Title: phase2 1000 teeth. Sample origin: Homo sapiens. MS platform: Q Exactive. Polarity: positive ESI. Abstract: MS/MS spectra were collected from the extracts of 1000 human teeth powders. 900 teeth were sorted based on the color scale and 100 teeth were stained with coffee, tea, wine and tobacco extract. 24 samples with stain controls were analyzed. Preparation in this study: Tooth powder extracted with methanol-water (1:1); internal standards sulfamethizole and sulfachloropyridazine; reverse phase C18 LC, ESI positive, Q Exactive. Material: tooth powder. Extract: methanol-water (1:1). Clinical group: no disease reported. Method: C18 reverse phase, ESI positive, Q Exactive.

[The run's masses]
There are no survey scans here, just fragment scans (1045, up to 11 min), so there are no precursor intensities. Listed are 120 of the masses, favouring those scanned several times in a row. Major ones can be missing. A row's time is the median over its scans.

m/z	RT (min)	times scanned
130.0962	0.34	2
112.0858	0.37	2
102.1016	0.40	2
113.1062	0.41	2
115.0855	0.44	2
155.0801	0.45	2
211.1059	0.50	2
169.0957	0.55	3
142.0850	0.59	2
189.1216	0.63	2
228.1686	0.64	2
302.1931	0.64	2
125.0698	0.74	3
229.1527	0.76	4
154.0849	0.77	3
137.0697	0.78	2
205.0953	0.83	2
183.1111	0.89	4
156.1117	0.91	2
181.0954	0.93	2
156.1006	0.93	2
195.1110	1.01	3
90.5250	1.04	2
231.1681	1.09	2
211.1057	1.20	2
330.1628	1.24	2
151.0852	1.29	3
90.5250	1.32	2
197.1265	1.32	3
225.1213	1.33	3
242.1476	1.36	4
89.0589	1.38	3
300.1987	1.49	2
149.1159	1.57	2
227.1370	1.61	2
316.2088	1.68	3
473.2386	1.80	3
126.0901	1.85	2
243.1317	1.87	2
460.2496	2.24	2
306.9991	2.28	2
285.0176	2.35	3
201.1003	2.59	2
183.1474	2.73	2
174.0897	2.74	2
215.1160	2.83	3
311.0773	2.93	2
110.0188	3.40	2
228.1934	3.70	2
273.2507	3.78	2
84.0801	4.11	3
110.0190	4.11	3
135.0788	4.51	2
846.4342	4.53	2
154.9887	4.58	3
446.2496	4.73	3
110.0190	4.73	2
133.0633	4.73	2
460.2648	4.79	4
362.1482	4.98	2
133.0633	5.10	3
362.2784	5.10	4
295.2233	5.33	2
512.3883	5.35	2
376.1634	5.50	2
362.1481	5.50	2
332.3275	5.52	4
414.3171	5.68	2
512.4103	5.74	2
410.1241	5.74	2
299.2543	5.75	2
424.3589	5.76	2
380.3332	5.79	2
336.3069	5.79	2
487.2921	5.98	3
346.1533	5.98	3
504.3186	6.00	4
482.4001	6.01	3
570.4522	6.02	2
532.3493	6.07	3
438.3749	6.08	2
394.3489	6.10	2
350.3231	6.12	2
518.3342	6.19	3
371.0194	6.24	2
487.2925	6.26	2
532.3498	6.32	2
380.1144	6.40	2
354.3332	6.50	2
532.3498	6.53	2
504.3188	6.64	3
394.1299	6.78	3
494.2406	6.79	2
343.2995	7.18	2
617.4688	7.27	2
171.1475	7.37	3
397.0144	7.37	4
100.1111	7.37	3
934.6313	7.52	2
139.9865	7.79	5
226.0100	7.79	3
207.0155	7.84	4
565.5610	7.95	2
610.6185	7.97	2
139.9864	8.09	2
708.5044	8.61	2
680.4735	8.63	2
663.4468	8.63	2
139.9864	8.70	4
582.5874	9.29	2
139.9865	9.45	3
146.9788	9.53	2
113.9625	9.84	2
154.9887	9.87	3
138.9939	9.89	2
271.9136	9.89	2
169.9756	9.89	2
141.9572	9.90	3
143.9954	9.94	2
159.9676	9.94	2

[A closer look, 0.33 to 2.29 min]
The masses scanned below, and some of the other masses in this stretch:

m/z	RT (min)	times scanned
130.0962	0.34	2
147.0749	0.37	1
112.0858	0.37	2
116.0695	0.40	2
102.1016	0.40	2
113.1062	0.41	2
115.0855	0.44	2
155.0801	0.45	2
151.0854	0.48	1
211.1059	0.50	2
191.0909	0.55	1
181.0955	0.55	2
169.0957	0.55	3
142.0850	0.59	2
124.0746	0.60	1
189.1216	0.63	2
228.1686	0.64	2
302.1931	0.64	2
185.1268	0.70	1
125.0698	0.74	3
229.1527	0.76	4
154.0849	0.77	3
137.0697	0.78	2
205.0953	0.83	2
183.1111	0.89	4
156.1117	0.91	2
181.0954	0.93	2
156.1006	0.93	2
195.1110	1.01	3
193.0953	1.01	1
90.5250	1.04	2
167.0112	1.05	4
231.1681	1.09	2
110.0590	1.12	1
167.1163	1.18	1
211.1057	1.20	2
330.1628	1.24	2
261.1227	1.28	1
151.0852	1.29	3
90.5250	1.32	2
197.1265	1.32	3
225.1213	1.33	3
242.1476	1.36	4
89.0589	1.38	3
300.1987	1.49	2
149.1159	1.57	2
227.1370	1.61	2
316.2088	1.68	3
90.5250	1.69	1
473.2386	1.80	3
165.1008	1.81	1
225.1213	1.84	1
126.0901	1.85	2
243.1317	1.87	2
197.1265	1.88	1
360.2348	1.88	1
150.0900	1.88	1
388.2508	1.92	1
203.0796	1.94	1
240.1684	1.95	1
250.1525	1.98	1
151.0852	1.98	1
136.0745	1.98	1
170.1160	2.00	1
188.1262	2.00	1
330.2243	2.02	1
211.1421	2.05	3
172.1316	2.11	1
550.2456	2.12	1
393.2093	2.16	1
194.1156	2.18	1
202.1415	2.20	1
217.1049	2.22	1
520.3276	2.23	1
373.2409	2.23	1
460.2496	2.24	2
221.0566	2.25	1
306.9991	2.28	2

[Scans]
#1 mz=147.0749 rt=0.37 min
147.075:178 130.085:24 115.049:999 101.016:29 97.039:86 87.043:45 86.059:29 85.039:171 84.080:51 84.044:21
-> Likely formula C5H10N2O3 ([M+H]+, ion C5H11N2O3+).
Assigned peaks: 85.039 = C3H5N2O+ (C2H6O2 lost); 97.039 = C4H5N2O+; 115.049 = C4H7N2O2+ (CH4O lost); 147.075 = precursor

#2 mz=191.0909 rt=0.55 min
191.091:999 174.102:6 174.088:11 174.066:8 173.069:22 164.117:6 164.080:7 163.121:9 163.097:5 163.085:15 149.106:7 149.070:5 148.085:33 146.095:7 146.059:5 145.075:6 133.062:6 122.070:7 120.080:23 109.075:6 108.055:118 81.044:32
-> Likely formula C9H10N4O ([M+H]+, ion C9H11N4O+).
Assigned peaks: 81.044 = C4H5N2+; 108.055 = C5H6N3+ (C4H5NO lost); 109.075 = C6H9N2+ (C3H2N2O lost); 120.080 = C8H10N+ (CHN3O lost); 122.070 = C6H8N3+ (C3H3NO lost); 148.085 = C8H10N3+ (HNCO lost); 149.070 = C8H9N2O+ (CH2N2 lost); 163.097 = C8H11N4+ (CO lost); 164.080 = C8H10N3O+ (HCN lost); 174.066 = C9H8N3O+ (NH3 lost); 191.091 = precursor

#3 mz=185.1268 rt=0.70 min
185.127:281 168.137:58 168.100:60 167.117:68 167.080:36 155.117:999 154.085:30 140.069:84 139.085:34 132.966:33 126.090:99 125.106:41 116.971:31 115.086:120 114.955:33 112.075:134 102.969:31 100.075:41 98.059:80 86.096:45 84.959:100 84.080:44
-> Composition C9H17N2O2+; not identified further.
Assigned peaks: 84.080 = C5H10N+; 86.096 = C5H12N+ (C4H5NO2 lost); 98.059 = C5H8NO+ (C4H9NO lost); 100.075 = C5H10NO+ (C4H7NO lost); 112.075 = C6H10NO+ (C3H7NO lost); 115.086 = C5H11N2O+ (C4H6O lost); 125.106 = C7H13N2+ (C2H4O2 lost); 126.090 = C7H12NO+ (C2H5NO lost); 140.069 = C7H10NO2+ (C2H7N lost); 155.117 = C8H15N2O+ (CH2O lost); 167.117 = C9H15N2O+ (H2O lost); 168.100 = C9H14NO2+ (NH3 lost); 185.127 = precursor

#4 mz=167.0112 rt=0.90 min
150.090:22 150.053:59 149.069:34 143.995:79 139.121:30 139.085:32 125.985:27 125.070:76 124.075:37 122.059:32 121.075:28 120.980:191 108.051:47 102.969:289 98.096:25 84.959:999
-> Reads as inorganic or metal-containing ion.

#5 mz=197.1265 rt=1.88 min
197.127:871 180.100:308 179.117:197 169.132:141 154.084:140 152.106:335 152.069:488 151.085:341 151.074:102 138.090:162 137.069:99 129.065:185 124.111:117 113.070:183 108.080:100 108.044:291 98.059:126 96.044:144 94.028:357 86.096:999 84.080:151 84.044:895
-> Composition C10H17N2O2+; not identified further.
Assigned peaks: 84.044 = C4H6NO+; 84.080 = C5H10N+; 86.096 = C5H12N+; 94.028 = C5H4NO+; 96.044 = C5H6NO+; 98.059 = C5H8NO+ (C5H9NO lost); 108.044 = C6H6NO+ (C4H11NO lost); 108.080 = C7H10N+ (C3H7NO2 lost); 113.070 = C5H9N2O+ (C5H8O lost); 124.111 = C8H14N+ (C2H3NO2 lost); 129.065 = C5H9N2O2+ (C5H8 lost); 137.069 = C7H9N2O+ (C3H8O lost); 138.090 = C8H12NO+ (C2H5NO lost); 151.074 = C9H11O2+ (CH6N2 lost); 151.085 = C8H11N2O+ (C2H6O lost); 152.069 = C8H10NO2+ (C2H7N lost); 152.106 = C9H14NO+ (CH3NO lost); 154.084 = C8H12NO2+ (C2H5N lost); 169.132 = C9H17N2O+ (CO lost); 179.117 = C10H15N2O+ (H2O lost); 180.100 = C10H14NO2+ (NH3 lost); 197.127 = precursor

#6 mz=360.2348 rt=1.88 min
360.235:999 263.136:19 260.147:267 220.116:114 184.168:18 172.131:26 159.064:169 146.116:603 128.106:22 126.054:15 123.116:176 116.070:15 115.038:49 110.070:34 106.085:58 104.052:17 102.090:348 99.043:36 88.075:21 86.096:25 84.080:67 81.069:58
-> Likely formula C18H33NO6 ([M+H]+, ion C18H34NO6+). Class: Fatty Acyls.
Structure candidates for C18H33NO6 [M+H]+, most likely first: COC(=O)CCC(=O)OCCOCCN1C(C)(C)CC(O)CC1(C)C (in silico) 13%; COC(=O)CCC(=O)OC1CC(C)(C)N(OCC(C)(C)O)C(C)(C)C1 7%; other 80%
Assigned peaks: 81.069 = C6H9+; 84.080 = C5H10N+; 86.096 = C5H12N+; 99.043 = C5H7O2+; 102.090 = C5H12NO+; 106.085 = C4H12NO2+; 115.038 = C5H7O3+; 123.116 = C9H15+; 146.116 = C7H16NO2+; 159.064 = C7H11O4+; 172.131 = C9H18NO2+; 220.116 = C9H18NO5+; 260.147 = C12H22NO5+; 360.235 = precursor

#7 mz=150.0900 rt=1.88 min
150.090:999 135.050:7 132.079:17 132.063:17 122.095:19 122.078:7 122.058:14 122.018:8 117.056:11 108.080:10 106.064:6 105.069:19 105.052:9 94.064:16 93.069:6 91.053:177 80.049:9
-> Composition C9H12NO+; not identified further. Class: Benzene and substituted derivatives.
Assigned peaks: 80.049 = C5H6N+ (C4H6O lost); 91.053 = C7H7+ (C2H5NO lost); 94.064 = C6H8N+ (C3H4O lost); 105.069 = C8H9+ (CH3NO lost); 108.080 = C7H10N+ (C2H2O lost); 122.058 = C7H8NO+ (C2H4 lost); 122.095 = C8H12N+ (CO lost); 132.079 = C9H10N+ (H2O lost); 150.090 = precursor

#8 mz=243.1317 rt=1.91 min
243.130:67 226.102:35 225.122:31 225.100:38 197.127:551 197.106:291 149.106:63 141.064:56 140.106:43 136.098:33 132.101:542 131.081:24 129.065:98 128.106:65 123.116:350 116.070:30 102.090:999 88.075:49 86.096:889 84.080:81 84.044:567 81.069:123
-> Composition C11H19N2O4+; not identified further. Class: Carboxylic acids and derivatives.
Assigned peaks: 81.069 = C6H9+; 84.044 = C4H6NO+; 84.080 = C5H10N+; 86.096 = C5H12N+; 88.075 = C4H10NO+; 102.090 = C5H12NO+; 123.116 = C9H15+; 128.106 = C7H14NO+; 129.065 = C5H9N2O2+; 132.101 = C6H14NO2+; 140.106 = C8H14NO+; 141.064 = C6H9N2O2+; 149.106 = C9H13N2+ (C2H6O4 lost); 197.127 = C10H17N2O2+ (CH2O2 lost); 243.130 = precursor

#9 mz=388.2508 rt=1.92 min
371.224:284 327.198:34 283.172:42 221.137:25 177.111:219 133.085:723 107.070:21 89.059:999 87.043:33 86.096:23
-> [M+NH4]+ of C16H34O9: Octaethylene glycol, OCCOCCOCCOCCOCCOCCOCCOCCO. Class: Organooxygen compounds.
Structure candidates for C16H34O9 [M+NH4]+, most likely first: Octaethylene glycol, OCCOCCOCCOCCOCCOCCOCCOCCO 91%; other 9%
Assigned peaks: 89.059 = C4H9O2+ (*CCOCCO); 133.085 = C6H13O3+ (*CCOCCOCCO); 177.111 = C8H17O4+ (*CCOCCOCCOCCO); 283.172 = C12H27O7+ (*OCCOCCOCCOCCOCCOCCO); 371.224 = C16H35O9+ (NH3 lost)

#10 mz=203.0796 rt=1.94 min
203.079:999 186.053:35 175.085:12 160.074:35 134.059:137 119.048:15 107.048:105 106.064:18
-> Likely formula C11H10N2O2 ([M+H]+, ion C11H11N2O2+).
Structure candidates for C11H10N2O2 [M+H]+, most likely first: 4-[(4-hydroxyphenyl)methylidene]-2-methyl-1H-imidazol-5-one, CC1=NC(=Cc2ccc(O)cc2)C(=O)N1 49%; 4-[(4-hydroxyphenyl)methylidene]-3-methyl-1H-pyrazol-5-one, CC1=NNC(=O)C1=Cc1ccc(O)cc1 4%; other 47%
Assigned peaks: 106.064 = C7H8N+ (C4H3NO2 lost); 107.048 = C7H7O+ (C4H4N2O lost); 119.048 = C8H7O+ (C3H4N2O lost); 134.059 = C8H8NO+ (C3H3NO lost); 160.074 = C10H10NO+ (HNCO lost); 175.085 = C10H11N2O+ (CO lost); 186.053 = C11H8NO2+ (NH3 lost); 203.079 = precursor

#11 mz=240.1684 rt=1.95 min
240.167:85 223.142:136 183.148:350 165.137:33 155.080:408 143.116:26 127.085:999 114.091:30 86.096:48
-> Composition C12H22N3O2+; not identified further. Class: Carboxylic acids and derivatives.
Assigned peaks: 86.096 = C5H12N+; 127.085 = C6H11N2O+; 155.080 = C7H11N2O2+ (C5H11N lost); 183.148 = C10H19N2O+ (C2H3NO lost); 223.142 = C12H19N2O2+ (NH3 lost); 240.167 = precursor

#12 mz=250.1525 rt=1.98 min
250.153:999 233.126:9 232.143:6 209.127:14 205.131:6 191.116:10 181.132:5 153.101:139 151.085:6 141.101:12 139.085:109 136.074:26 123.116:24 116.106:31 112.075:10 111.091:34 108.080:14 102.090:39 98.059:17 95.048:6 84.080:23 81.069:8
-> Likely formula C13H19N3O2 ([M+H]+, ion C13H20N3O2+).
Assigned peaks: 81.069 = C6H9+; 84.080 = C5H10N+; 95.048 = C6H7O+; 98.059 = C5H8NO+; 102.090 = C5H12NO+; 108.080 = C7H10N+; 111.091 = C6H11N2+; 112.075 = C6H10NO+; 116.106 = C6H14NO+; 123.116 = C9H15+; 136.074 = C8H10NO+; 139.085 = C7H11N2O+; 141.101 = C7H13N2O+; 151.085 = C8H11N2O+ (C5H9NO lost); 153.101 = C8H13N2O+ (C5H7NO lost); 191.116 = C11H15N2O+ (C2H5NO lost); 209.127 = C11H17N2O2+ (C2H3N lost); 232.143 = C13H18N3O+ (H2O lost); 233.126 = C13H17N2O2+ (NH3 lost); 250.153 = precursor

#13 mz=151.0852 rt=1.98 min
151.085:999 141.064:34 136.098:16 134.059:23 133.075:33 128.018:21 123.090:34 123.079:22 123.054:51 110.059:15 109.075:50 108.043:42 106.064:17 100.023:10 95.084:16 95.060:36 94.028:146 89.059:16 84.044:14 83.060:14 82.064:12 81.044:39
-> Composition C8H11N2O+; not identified further.
Assigned peaks: 81.044 = C4H5N2+ (C4H6O lost); 82.064 = C5H8N+ (C3H3NO lost); 83.060 = C4H7N2+ (C4H4O lost); 84.044 = C4H6NO+ (C4H5N lost); 94.028 = C5H4NO+ (C3H7N lost); 95.060 = C5H7N2+ (C3H4O lost); 95.084 = C7H11+ (CN2O lost); 106.064 = C7H8N+ (CH3NO lost); 108.043 = C6H6NO+ (C2H5N lost); 109.075 = C6H9N2+ (C2H2O lost); 110.059 = C6H8NO+ (C2H3N lost); 123.054 = C6H7N2O+ (C2H4 lost); 123.090 = C7H11N2+ (CO lost); 133.075 = C8H9N2+ (H2O lost); 134.059 = C8H8NO+ (NH3 lost); 151.085 = precursor

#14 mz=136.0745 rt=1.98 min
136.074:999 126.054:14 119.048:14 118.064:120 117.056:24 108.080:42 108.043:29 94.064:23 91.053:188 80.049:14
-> Composition C8H10NO+; not identified further.
Assigned peaks: 80.049 = C5H6N+ (C3H4O lost); 91.053 = C7H7+ (CH3NO lost); 94.064 = C6H8N+ (C2H2O lost); 108.043 = C6H6NO+ (C2H4 lost); 108.080 = C7H10N+ (CO lost); 117.056 = C8H7N+•; 118.064 = C8H8N+ (H2O lost); 119.048 = C8H7O+ (NH3 lost); 136.074 = precursor

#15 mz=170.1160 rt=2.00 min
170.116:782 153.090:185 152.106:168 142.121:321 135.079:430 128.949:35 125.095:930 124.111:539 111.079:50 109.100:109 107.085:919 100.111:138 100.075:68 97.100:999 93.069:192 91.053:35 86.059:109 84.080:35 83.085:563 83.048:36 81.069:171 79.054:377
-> Composition C9H16NO2+; not identified further.
Assigned peaks: 79.054 = C6H7+ (C3H9NO2 lost); 81.069 = C6H9+ (C3H7NO2 lost); 83.085 = C6H11+ (C3H5NO2 lost); 86.059 = C4H8NO+ (C5H8O lost); 93.069 = C7H9+ (C2H7NO2 lost); 97.100 = C7H13+ (C2H3NO2 lost); 100.075 = C5H10NO+ (C4H6O lost); 100.111 = C6H14N+ (C3H2O2 lost); 107.085 = C8H11+ (CH5NO2 lost); 109.100 = C8H13+ (CH3NO2 lost); 111.079 = C7H11O+ (C2H5NO lost); 124.111 = C8H14N+ (CH2O2 lost); 125.095 = C8H13O+ (CH3NO lost); 135.079 = C9H11O+ (H2O + NH3 lost); 142.121 = C8H16NO+ (CO lost); 152.106 = C9H14NO+ (H2O lost); 153.090 = C9H13O2+ (NH3 lost); 170.116 = precursor

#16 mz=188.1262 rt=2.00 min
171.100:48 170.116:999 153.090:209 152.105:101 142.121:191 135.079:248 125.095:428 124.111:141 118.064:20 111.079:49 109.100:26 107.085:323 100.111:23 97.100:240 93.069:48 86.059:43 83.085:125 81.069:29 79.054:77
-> Tentatively 9-amino-9-oxononanoic acid, NC(=O)CCCCCCCC(=O)O (C9H17NO3, [M+H]+). Class: Fatty Acyls.
Structure candidates for C9H17NO3 [M+H]+, most likely first: 9-amino-9-oxononanoic acid, NC(=O)CCCCCCCC(=O)O 53%; 8-amino-7-oxononanoic acid, CC(N)C(=O)CCCCCC(=O)O 7%; 8-amino-2-methyl-8-oxooctanoic acid, CC(CCCCCC(N)=O)C(=O)O 5%; other 35%
Assigned peaks: 79.054 = C6H7+; 83.085 = C6H11+; 86.059 = C4H8NO+; 93.069 = C7H9+; 97.100 = C7H13+ (C2H5NO3 lost); 107.085 = C8H11+; 111.079 = C7H11O+ (C2H7NO2 lost); 124.111 = C8H14N+ (CH2O2 + H2O lost); 125.095 = C8H13O+ (CH5NO2 lost); 135.079 = C9H11O+ (2 H2O + NH3 lost); 142.121 = C8H16NO+ (CH2O2 lost); 152.105 = C9H14NO+ (2 H2O lost); 153.090 = C9H13O2+ (H2O + NH3 lost); 170.116 = C9H16NO2+ (H2O lost); 171.100 = C9H15O3+ (NH3 lost)

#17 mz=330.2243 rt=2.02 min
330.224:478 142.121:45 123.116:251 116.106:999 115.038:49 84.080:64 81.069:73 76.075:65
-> Likely formula C17H31NO5 ([M+H]+, ion C17H32NO5+). Class: Fatty Acyls.
Structure candidates for C17H31NO5 [M+H]+, most likely first: COCCN1C(C)(C)CC(OC(=O)CCCC(=O)O)CC1(C)C (in silico) 9%; COCCN1C(C)(C)CC(OC(=O)CCC(=O)OC)CC1(C)C (in silico) 6%; other 85%
Assigned peaks: 76.075 = C3H10NO+; 81.069 = C6H9+; 84.080 = C5H10N+; 115.038 = C5H7O3+; 116.106 = C6H14NO+; 123.116 = C9H15+; 142.121 = C8H16NO+; 330.224 = precursor

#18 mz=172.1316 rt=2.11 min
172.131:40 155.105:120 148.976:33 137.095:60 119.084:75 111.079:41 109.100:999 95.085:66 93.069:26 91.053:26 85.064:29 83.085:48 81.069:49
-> Likely formula C9H14O2 ([M+NH4]+, ion C9H18NO2+).
Assigned peaks: 81.069 = C6H9+ (C3H9NO2 lost); 83.085 = C6H11+ (C3H7NO2 lost); 95.085 = C7H11+ (C2H7NO2 lost); 109.100 = C8H13+ (CH5NO2 lost); 111.079 = C7H11O+ (C2H7NO lost); 119.084 = C9H11+ (2 H2O + NH3 lost); 137.095 = C9H13O+ (H2O + NH3 lost); 155.105 = C9H15O2+ (NH3 lost); 172.131 = precursor

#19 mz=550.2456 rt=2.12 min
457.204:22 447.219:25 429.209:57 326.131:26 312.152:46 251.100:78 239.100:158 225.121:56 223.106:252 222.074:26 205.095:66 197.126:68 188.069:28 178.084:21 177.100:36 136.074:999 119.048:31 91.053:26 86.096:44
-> Likely formula C25H35N5O9 ([M+H]+, ion C25H36N5O9+). Class: Polypeptides.
Structure candidates for C25H35N5O9 [M+H]+, most likely first: CC(C)CC(NC(=O)C1CCC(=O)N1)C(=O)NC(CO)C(=O)NC(Cc1ccc(O)cc1)C(=O)NCC(=O)O (in silico) 12%; CCC(C)C(NC(=O)C1CCC(=O)N1)C(=O)NC(CO)C(=O)NC(Cc1ccc(O)cc1)C(=O)NCC(=O)O (in silico) 4%; other 84%
Assigned peaks: 86.096 = C5H12N+; 136.074 = C8H10NO+; 197.126 = C10H17N2O2+; 205.095 = C11H13N2O2+; 223.106 = C11H15N2O3+; 225.121 = C11H17N2O3+; 239.100 = C11H15N2O4+; 251.100 = C12H15N2O4+; 312.152 = C14H22N3O5+

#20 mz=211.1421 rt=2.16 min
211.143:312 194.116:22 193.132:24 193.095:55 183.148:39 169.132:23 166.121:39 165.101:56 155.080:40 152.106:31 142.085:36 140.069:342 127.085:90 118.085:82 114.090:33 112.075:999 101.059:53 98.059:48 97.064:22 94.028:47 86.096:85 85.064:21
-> Composition C11H19N2O2+; not identified further.
Assigned peaks: 86.096 = C5H12N+; 94.028 = C5H4NO+; 98.059 = C5H8NO+; 101.059 = C5H9O2+; 112.075 = C6H10NO+ (C5H9NO lost); 118.085 = C5H12NO2+ (C6H7N lost); 127.085 = C6H11N2O+ (C5H8O lost); 140.069 = C7H10NO2+ (C4H9N lost); 165.101 = C9H13N2O+ (C2H6O lost); 211.143 = precursor

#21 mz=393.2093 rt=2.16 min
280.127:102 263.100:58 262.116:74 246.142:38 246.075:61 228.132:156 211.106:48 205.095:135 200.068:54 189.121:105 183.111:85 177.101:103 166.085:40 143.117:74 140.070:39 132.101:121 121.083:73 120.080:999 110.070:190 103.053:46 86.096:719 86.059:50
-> Likely formula C19H28N4O5 ([M+H]+, ion C19H29N4O5+).
Assigned peaks: 86.059 = C4H8NO+; 86.096 = C5H12N+; 103.053 = C8H7+; 110.070 = C5H8N3+; 120.080 = C8H10N+; 132.101 = C6H14NO2+; 143.117 = C7H15N2O+; 177.101 = C10H13N2O+; 183.111 = C9H15N2O2+; 189.121 = C8H17N2O3+; 200.068 = C12H10NO2+; 205.095 = C11H13N2O2+; 211.106 = C10H15N2O3+; 228.132 = C10H18N3O3+; 246.075 = C13H12NO4+; 262.116 = C13H16N3O3+; 263.100 = C13H15N2O4+; 280.127 = C13H18N3O4+

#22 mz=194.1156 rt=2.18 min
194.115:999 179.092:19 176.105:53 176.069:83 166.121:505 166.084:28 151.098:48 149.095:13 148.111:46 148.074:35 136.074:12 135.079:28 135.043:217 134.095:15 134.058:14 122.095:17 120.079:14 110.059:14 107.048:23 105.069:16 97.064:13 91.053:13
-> Composition C11H16NO2+; not identified further.
Assigned peaks: 107.048 = C7H7O+ (C4H9NO lost); 135.043 = C8H7O2+ (C3H9N lost); 135.079 = C9H11O+ (C2H5NO lost); 148.074 = C9H10NO+ (C2H6O lost); 148.111 = C10H14N+ (CH2O2 lost); 166.084 = C9H12NO2+ (C2H4 lost); 166.121 = C10H16NO+ (CO lost); 176.105 = C11H14NO+ (H2O lost); 194.115 = precursor

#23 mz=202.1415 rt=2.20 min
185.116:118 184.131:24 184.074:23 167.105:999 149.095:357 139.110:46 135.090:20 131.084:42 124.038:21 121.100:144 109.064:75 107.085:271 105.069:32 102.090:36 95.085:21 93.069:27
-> Likely formula C10H16O3 ([M+NH4]+, ion C10H20NO3+). Class: Lactones.
Structure candidates for C10H16O3 [M+NH4]+, most likely first: CC(=O)CCCCC1CCC(=O)O1 (in silico) 17%; CC(=O)CCC1CC(=O)OC1(C)C 3%; 6,6-dimethyl-5-(2-oxopropyl)oxan-2-one, CC(=O)CC1CCC(=O)OC1(C)C 3%; other 77%
Assigned peaks: 107.085 = C8H11+; 109.064 = C7H9O+; 121.100 = C9H13+; 131.084 = C10H11+; 139.110 = C9H15O+ (CH5NO2 lost); 149.095 = C10H13O+ (2 H2O + NH3 lost); 167.105 = C10H15O2+ (H2O + NH3 lost); 185.116 = C10H17O3+ (NH3 lost)

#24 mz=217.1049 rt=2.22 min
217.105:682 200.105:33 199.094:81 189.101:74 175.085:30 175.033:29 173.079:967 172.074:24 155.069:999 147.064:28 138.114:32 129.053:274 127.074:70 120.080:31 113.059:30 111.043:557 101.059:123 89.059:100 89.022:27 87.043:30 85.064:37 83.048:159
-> Tentatively Lactone G (AA-DEG), O=C1CCCCC(=O)OCCOCCO1 (C10H16O5, [M+H]+).
Structure candidates for C10H16O5 [M+H]+, most likely first: Lactone G (AA-DEG), O=C1CCCCC(=O)OCCOCCO1 62%; other 38%
Assigned peaks: 83.048 = C5H7O+; 89.059 = C4H9O2+; 101.059 = C5H9O2+; 111.043 = C6H7O2+; 127.074 = C7H11O2+ (C3H6O3 lost); 129.053 = C6H9O3+ (C4H8O2 lost); 155.069 = C8H11O3+ (C2H6O2 lost); 173.079 = C8H13O4+ (C2H4O lost); 199.094 = C10H15O4+ (H2O lost); 217.105 = precursor

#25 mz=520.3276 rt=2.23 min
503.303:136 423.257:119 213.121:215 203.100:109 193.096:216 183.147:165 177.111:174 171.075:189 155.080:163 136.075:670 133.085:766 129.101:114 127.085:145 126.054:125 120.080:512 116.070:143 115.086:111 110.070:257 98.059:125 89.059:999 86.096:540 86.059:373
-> Composition C22H50NO12+; not identified further. Class: Organooxygen compounds.
Assigned peaks: 89.059 = C4H9O2+; 133.085 = C6H13O3+; 177.111 = C8H17O4+; 423.257 = C20H39O9+; 503.303 = C22H47O12+ (NH3 lost)

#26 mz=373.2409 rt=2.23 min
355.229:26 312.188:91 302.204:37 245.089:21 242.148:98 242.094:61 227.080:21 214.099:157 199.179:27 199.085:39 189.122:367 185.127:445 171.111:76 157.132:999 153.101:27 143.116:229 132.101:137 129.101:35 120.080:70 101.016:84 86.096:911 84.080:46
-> Likely formula C17H32N4O5 ([M+H]+, ion C17H33N4O5+). Class: Polypeptides.
Assigned peaks: 84.080 = C5H10N+; 86.096 = C5H12N+; 120.080 = C8H10N+; 132.101 = C6H14NO2+; 143.116 = C7H15N2O+; 157.132 = C8H17N2O+; 171.111 = C8H15N2O2+; 185.127 = C9H17N2O2+; 189.122 = C8H17N2O3+; 242.148 = C11H20N3O3+; 312.188 = C15H26N3O4+ (C2H7NO lost)

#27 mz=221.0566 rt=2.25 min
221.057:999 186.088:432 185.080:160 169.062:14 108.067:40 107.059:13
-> Likely formula C10H9ClN4 ([M+H]+, ion C10H10ClN4+).
Structure candidates for C10H9ClN4 [M+H]+, most likely first: 4-N-(6-chloropyridazin-3-yl)benzene-1,4-diamine, Nc1ccc(Nc2ccc(Cl)nn2)cc1 23%; 4-N-(5-chloropyrimidin-2-yl)benzene-1,4-diamine, Nc1ccc(Nc2ncc(Cl)cn2)cc1 4%; Nc1ccc(Nc2nccc(Cl)n2)cc1 (in silico) 3%; other 70%
Assigned peaks: 185.080 = C10H9N4+ (HCl lost); 186.088 = C10H10N4+•; 221.057 = precursor

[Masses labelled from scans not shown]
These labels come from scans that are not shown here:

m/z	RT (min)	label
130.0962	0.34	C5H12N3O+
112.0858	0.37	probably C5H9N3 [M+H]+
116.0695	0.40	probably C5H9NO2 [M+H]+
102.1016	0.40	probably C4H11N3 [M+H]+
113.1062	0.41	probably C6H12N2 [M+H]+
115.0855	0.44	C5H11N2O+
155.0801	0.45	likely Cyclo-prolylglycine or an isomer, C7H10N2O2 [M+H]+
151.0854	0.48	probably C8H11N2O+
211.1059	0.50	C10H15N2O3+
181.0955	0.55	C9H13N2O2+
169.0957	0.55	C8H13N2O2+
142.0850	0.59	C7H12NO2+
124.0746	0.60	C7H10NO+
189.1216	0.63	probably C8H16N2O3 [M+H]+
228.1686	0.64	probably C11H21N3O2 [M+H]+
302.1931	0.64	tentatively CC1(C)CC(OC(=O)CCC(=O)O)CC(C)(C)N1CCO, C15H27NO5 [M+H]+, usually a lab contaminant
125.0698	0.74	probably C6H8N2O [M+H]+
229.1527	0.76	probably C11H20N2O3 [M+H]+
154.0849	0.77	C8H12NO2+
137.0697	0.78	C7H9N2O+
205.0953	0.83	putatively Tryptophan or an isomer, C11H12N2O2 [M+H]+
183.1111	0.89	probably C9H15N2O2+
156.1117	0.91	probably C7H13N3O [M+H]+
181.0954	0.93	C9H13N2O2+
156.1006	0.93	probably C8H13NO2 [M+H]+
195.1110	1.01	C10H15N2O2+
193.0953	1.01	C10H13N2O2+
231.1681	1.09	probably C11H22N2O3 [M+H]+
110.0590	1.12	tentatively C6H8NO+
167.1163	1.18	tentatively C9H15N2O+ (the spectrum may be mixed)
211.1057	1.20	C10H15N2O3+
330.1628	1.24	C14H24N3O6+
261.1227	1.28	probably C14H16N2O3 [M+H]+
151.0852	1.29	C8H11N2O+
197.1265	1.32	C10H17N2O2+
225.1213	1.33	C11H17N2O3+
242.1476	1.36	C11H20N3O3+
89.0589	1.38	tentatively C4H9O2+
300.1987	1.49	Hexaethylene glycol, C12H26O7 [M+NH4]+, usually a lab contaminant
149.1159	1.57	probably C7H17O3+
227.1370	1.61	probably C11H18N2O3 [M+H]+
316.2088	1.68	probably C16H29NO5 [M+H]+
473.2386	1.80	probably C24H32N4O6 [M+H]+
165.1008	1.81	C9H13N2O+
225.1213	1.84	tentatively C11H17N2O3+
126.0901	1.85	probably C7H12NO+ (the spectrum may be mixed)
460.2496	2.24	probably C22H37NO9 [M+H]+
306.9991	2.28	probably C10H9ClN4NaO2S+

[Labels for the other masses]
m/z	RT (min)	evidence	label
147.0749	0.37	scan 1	probably C5H10N2O3 [M+H]+
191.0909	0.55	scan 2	probably C9H10N4O [M+H]+
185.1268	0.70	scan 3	C9H17N2O2+
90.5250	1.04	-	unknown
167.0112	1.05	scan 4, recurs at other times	probably an inorganic or metal-containing ion (perhaps background, or a peak's tail)
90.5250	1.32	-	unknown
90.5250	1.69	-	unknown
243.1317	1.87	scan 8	C11H19N2O4+
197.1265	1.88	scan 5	C10H17N2O2+
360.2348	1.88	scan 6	probably C18H33NO6 [M+H]+
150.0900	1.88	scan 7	C9H12NO+
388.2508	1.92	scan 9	Octaethylene glycol, C16H34O9 [M+NH4]+, usually a lab contaminant
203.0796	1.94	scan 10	probably C11H10N2O2 [M+H]+
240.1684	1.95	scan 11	C12H22N3O2+
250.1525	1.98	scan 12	probably C13H19N3O2 [M+H]+
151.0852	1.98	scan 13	C8H11N2O+
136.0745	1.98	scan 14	C8H10NO+
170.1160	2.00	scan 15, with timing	probably [M+H-H2O]+ of the molecule that gives 188.1262 (tentatively 9-amino-9-oxononanoic acid)
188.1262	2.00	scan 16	tentatively 9-amino-9-oxononanoic acid, C9H17NO3 [M+H]+
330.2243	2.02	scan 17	probably C17H31NO5 [M+H]+
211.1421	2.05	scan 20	C11H19N2O2+
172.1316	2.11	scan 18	probably C9H14O2 [M+NH4]+
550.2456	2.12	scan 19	probably C25H35N5O9 [M+H]+
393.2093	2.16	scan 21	probably C19H28N4O5 [M+H]+
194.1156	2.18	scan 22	C11H16NO2+
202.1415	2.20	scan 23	probably C10H16O3 [M+NH4]+
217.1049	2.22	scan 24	tentatively Lactone G (AA-DEG), C10H16O5 [M+H]+, usually a lab contaminant
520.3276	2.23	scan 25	C22H50NO12+
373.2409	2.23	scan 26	probably C17H32N4O5 [M+H]+
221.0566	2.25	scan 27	probably C10H9ClN4 [M+H]+

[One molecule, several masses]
- At 2.00 min, 2 masses probably come from one molecule, tentatively 9-amino-9-oxononanoic acid (C9H17NO3): 188.1262 [M+H]+ and 170.1160 [M+H-H2O]+.